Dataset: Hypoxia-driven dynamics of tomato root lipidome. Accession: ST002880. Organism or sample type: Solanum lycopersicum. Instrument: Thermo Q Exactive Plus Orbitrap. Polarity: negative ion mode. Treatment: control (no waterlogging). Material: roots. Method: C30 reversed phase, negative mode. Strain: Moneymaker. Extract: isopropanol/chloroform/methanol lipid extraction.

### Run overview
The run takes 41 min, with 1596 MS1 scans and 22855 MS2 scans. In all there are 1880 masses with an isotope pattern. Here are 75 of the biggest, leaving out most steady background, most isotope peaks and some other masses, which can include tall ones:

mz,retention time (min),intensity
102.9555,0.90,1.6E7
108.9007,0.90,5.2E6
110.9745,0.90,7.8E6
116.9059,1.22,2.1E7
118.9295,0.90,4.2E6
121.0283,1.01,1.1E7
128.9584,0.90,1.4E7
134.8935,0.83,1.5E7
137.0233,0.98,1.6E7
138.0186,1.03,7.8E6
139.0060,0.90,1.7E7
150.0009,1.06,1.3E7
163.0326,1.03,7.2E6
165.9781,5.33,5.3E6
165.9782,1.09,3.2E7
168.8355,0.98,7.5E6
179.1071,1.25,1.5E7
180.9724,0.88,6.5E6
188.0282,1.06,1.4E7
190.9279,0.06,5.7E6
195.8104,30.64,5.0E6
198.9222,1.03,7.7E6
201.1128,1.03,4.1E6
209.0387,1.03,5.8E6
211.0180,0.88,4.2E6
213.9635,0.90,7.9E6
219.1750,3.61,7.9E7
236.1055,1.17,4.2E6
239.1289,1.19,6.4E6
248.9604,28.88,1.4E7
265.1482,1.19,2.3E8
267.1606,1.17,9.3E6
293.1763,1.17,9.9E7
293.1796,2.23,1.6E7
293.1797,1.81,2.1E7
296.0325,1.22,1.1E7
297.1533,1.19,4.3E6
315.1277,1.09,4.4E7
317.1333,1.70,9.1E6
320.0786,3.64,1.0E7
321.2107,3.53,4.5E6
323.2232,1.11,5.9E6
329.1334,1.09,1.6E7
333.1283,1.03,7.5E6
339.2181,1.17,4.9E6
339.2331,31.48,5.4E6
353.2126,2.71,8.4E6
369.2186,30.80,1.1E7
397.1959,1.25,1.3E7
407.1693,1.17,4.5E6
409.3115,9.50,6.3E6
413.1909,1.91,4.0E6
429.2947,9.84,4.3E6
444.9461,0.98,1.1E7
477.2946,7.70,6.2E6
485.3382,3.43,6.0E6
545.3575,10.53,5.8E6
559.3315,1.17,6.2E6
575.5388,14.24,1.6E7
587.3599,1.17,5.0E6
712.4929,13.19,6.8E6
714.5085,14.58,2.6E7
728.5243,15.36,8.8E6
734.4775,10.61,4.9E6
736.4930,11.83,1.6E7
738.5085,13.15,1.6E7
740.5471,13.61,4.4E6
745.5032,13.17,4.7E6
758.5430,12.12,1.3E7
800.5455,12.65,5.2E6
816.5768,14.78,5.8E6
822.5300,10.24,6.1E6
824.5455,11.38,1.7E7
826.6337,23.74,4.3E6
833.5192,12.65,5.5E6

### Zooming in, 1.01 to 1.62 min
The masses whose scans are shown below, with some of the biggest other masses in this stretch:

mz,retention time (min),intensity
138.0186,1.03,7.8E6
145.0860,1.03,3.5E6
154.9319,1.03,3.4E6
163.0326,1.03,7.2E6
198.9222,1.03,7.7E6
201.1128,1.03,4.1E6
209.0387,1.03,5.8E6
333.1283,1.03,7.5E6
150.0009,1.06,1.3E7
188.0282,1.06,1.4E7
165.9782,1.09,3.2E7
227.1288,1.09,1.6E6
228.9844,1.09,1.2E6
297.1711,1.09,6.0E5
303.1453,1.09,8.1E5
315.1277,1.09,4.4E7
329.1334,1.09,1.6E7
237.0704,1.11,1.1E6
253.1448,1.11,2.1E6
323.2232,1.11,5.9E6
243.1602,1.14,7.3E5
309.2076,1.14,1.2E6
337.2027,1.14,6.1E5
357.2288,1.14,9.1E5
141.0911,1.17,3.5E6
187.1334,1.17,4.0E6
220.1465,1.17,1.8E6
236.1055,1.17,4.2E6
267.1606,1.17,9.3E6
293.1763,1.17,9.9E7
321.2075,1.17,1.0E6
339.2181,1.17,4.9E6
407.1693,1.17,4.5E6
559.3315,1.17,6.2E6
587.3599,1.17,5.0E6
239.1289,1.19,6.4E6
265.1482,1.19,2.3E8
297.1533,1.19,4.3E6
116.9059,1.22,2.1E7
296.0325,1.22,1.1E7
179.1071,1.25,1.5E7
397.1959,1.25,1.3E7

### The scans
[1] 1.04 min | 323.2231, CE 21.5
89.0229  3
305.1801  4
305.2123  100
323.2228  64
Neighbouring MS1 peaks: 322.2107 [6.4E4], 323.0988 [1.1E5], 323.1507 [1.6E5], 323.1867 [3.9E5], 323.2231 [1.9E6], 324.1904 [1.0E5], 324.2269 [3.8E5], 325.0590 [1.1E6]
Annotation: Ion formula C19H31O4-; adduct and structure open.
Annotated peaks: 305.2123 C19H29O3- (H2O lost); 323.2228 C19H31O4- (precursor)

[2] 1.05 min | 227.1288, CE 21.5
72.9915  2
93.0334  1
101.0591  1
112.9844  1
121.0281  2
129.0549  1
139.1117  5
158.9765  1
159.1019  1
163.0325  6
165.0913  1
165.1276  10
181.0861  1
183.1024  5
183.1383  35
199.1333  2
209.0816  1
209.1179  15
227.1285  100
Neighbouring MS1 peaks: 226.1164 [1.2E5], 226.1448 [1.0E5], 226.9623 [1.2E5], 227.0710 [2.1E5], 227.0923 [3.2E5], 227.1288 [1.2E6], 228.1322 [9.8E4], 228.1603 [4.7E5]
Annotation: C12H19O4-; most likely C12H20O4 as [M-H]-. No structure assigned.
Annotated peaks: 165.1276 C11H17O- (CH2O3 lost); 183.1024 C10H15O3- (C2H4O lost); 183.1383 C11H19O2- (CO2 lost); 199.1333 C11H19O3- (CO lost); 209.1179 C12H17O3- (H2O lost); 227.1285 C12H19O4- (precursor)

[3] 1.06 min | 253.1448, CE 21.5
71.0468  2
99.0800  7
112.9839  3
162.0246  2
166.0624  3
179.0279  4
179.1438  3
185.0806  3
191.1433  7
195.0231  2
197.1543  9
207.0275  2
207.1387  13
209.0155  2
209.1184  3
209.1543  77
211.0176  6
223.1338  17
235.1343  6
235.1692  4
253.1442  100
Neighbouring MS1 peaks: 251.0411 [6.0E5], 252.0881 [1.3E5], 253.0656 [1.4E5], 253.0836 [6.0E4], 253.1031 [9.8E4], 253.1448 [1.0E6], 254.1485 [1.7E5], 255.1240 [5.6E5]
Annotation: Ion formula C14H21O4-; adduct and structure open.
Annotated peaks: 179.1438 C12H19O- (C2H2O3 lost); 191.1433 C13H19O- (CH2O3 lost); 197.1543 C12H21O2- (C2O2 lost); 207.1387 C13H19O2- (CH2O2 lost); 209.1543 C13H21O2- (CO2 lost); 223.1338 C13H19O3- (CH2O lost); 235.1343 C14H19O3- (H2O lost); 253.1442 C14H21O4- (precursor)

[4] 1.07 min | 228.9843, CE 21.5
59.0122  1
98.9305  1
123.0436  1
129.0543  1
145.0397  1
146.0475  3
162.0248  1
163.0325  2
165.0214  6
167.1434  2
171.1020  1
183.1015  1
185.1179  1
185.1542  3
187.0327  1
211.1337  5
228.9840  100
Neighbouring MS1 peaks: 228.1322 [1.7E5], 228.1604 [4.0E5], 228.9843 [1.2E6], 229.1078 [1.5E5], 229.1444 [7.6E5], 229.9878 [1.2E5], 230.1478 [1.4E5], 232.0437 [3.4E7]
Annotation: Reads as inorganic or metal-containing ion. A better scan would help confirm this.

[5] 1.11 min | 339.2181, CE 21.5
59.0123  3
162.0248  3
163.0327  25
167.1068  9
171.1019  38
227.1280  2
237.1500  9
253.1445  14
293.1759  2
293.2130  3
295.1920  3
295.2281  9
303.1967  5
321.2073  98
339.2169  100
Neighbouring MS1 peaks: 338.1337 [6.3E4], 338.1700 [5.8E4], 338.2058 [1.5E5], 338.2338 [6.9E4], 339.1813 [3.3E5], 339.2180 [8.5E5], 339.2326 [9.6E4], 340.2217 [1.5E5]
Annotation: C19H31O5-; most likely C19H32O5 as [M-H]-. No structure assigned.
Annotated peaks: 167.1068 C10H15O2-; 171.1019 C9H15O3-; 237.1500 C14H21O3-; 253.1445 C14H21O4- (C5H10O lost); 295.2281 C18H31O3- (CO2 lost); 303.1967 C19H27O3- (2 H2O lost); 321.2073 C19H29O4- (H2O lost); 339.2169 C19H31O5- (precursor)

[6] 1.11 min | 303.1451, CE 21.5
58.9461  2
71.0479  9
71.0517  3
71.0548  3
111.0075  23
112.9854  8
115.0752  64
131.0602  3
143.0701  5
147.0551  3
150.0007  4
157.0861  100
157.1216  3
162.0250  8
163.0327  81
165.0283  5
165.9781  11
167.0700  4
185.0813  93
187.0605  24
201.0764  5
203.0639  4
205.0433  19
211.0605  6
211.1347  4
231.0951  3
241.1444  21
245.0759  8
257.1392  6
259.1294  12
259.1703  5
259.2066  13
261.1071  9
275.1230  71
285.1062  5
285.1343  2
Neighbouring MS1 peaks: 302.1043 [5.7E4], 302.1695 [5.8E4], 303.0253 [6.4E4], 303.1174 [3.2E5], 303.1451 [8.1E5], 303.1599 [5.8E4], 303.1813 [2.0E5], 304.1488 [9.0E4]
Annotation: Ion formula probably C14H23O7-. This ion alone may not settle the call.

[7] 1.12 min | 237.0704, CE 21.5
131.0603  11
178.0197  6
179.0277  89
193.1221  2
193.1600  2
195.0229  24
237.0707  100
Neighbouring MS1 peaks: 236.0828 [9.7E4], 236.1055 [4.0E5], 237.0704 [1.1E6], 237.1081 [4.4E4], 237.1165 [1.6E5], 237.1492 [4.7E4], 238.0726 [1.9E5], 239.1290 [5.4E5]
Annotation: Ion formula probably C11H13N2O2S-.
Annotated peaks: 179.0277 C8H7N2OS- (C3H6O lost); 195.0229 C8H7N2O2S- (C3H6 lost); 237.0707 C11H13N2O2S- (precursor)

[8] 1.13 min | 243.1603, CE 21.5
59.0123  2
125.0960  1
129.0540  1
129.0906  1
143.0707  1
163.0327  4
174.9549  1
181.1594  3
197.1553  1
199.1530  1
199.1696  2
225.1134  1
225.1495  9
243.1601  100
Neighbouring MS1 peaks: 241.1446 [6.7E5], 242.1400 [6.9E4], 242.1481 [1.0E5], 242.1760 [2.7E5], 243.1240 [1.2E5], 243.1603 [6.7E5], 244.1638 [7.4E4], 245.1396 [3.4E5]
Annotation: Ion formula C13H23O4-; adduct and structure open. Class: Fatty Acyls.
Annotated peaks: 143.0707 C7H11O3-; 181.1594 C12H21O- (CH2O3 lost); 197.1553 C12H21O2- (CH2O2 lost); 199.1696 C12H23O2- (CO2 lost); 225.1495 C13H21O3- (H2O lost); 243.1601 C13H23O4- (precursor)

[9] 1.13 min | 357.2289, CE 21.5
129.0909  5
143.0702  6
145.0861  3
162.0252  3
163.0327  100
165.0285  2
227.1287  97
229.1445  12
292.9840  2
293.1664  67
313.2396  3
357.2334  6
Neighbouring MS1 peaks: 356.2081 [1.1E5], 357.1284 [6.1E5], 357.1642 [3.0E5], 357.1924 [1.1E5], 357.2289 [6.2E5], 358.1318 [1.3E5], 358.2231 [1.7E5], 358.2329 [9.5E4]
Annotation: Ion formula C19H33O6-; adduct and structure open. This ion alone may not settle the call. Some main peaks are unassigned, so the spectrum may be mixed. The spectrum may be mixed.

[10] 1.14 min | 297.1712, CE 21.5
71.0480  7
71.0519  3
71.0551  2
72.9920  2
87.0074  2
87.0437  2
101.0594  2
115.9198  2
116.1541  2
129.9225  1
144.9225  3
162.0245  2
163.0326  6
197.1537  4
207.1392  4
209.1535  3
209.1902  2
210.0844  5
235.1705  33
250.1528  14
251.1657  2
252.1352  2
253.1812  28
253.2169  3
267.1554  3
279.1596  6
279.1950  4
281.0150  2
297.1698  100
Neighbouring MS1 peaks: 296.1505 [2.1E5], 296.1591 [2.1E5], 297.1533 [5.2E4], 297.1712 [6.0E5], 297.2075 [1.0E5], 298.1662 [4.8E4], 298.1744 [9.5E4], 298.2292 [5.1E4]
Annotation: Ion formula probably C16H25O5-. A better scan would help confirm this.
Annotated peaks: 207.1392 C13H19O2- (C3H6O3 lost); 209.1902 C14H25O- (C2O4 lost); 235.1705 C15H23O2- (CH2O3 lost); 251.1657 C15H23O3- (CH2O2 lost); 253.1812 C15H25O3- (CO2 lost); 279.1596 C16H23O4- (H2O lost); 297.1698 C16H25O5- (precursor)

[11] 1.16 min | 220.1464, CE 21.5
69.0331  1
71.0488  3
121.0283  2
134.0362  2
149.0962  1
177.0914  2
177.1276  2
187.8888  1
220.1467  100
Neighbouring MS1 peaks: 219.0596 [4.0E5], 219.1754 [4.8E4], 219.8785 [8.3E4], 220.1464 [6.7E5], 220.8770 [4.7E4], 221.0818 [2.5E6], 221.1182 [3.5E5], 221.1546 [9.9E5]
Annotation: Candidate ion formulas, none certain: C12H18N3O- 0.34.

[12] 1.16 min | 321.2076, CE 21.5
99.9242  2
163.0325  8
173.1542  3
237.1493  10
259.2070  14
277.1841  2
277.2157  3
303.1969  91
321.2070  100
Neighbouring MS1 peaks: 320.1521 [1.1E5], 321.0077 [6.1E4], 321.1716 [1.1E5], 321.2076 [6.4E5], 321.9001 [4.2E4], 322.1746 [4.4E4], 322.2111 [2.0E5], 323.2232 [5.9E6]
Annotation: Comes out with scan 5, and together they fit one molecule, C19H32O5, as [M-H]- there and [M-H-H2O]- here. The ion is then C19H29O4-.
Annotated peaks: 237.1493 C14H21O3- (C5H8O lost); 259.2070 C18H27O- (CH2O3 lost); 303.1969 C19H27O3- (H2O lost); 321.2070 C19H29O4- (precursor)

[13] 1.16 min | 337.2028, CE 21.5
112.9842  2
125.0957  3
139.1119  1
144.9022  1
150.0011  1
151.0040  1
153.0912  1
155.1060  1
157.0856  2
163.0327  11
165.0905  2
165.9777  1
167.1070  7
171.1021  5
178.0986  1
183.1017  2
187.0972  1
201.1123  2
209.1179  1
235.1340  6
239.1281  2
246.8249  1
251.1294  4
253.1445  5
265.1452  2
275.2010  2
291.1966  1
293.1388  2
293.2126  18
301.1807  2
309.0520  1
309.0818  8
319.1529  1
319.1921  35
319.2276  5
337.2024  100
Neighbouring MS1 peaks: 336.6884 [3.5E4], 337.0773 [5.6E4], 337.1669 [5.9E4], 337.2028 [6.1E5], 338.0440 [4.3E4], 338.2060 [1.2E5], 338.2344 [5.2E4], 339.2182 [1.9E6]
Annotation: C19H29O5-; most likely C19H30O5 as [M-H]-. No structure assigned.
Annotated peaks: 167.1070 C10H15O2-; 171.1021 C9H15O3-; 183.1017 C10H15O3-; 235.1340 C14H19O3-; 239.1281 C13H19O4- (C6H10O lost); 251.1294 C14H19O4- (C5H10O lost); 253.1445 C14H21O4- (C5H8O lost); 265.1452 C15H21O4- (C4H8O lost); 275.2010 C18H27O2- (CH2O3 lost); 293.1388 C16H21O5- (C3H8 lost); 293.2126 C18H29O3- (CO2 lost); 301.1807 C19H25O3- (2 H2O lost); 319.1921 C19H27O4- (H2O lost); 337.2024 C19H29O5- (precursor)

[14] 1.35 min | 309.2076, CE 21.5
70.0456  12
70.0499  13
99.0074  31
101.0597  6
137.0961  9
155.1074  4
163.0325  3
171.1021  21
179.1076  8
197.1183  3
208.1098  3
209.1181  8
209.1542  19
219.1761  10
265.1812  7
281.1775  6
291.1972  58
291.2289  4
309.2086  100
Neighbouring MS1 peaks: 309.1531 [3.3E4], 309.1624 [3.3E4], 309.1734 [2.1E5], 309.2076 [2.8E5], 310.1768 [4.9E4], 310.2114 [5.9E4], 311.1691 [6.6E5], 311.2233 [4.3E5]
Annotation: C18H29O4-; most likely C18H30O4 as [M-H]-. No structure assigned.
Annotated peaks: 155.1074 C9H15O2-; 171.1021 C9H15O3-; 179.1076 C11H15O2-; 197.1183 C11H17O3-; 209.1181 C12H17O3-; 209.1542 C13H21O2-; 219.1761 C15H23O- (C3H6O3 lost); 265.1812 C16H25O3- (C2H4O lost); 291.1972 C18H27O3- (H2O lost); 309.2086 C18H29O4- (precursor)

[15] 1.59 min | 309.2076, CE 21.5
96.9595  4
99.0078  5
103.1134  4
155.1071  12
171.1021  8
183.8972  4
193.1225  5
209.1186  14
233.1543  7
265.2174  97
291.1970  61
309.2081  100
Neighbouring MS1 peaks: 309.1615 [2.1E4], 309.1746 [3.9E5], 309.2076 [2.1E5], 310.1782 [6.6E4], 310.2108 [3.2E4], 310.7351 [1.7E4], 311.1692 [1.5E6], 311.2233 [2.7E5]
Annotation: Ion formula C18H29O4-; adduct and structure open.
Annotated peaks: 99.0078 C4H3O3-; 103.1134 C6H15O-; 155.1071 C9H15O2-; 171.1021 C9H15O3-; 193.1225 C12H17O2-; 209.1186 C12H17O3-; 233.1543 C15H21O2- (C3H8O2 lost); 265.2174 C17H29O2- (CO2 lost); 291.1970 C18H27O3- (H2O lost); 309.2081 C18H29O4- (precursor)

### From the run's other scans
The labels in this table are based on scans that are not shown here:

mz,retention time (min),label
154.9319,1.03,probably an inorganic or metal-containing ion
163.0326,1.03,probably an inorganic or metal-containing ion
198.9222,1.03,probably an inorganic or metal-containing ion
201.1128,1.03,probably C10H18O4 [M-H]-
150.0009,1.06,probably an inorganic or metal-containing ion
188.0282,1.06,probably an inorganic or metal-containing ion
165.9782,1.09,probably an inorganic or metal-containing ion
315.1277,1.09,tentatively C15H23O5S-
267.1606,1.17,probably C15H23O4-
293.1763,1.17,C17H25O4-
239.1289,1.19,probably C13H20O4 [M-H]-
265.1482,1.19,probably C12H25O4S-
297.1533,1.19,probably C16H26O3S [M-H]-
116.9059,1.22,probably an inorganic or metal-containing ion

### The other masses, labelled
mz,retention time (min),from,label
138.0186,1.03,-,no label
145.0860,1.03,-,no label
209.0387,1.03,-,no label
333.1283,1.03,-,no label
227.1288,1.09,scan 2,probably C12H20O4 [M-H]-
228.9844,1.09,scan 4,probably an inorganic or metal-containing ion
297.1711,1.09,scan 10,tentatively C16H25O5-
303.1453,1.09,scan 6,tentatively C14H23O7-
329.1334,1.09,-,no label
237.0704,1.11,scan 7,tentatively C11H13N2O2S-
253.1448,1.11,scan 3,C14H21O4-
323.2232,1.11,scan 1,C19H31O4-
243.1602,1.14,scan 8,C13H23O4-
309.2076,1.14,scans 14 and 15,probably C18H30O4 [M-H]-
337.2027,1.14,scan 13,probably C19H30O5 [M-H]-
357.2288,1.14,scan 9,probably C19H33O6- (the spectrum may be mixed)
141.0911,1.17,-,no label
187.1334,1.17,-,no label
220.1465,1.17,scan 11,no label
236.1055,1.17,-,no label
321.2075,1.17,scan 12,probably C19H30O4 [M-H]-
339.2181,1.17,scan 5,probably C19H32O5 [M-H]-
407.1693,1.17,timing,probably [M+CF3COO]- of the molecule that gives 293.1763 (C17H26O4)
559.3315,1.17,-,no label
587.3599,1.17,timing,probably [2M-H]- of the molecule that gives 293.1763 (C17H26O4)
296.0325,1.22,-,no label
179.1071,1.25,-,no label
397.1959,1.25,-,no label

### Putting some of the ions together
- At 1.17 min, 3 masses probably come from one molecule, C17H26O4: 293.1763 [M-H]-, 407.1693 [M+CF3COO]- and 587.3599 [2M-H]-.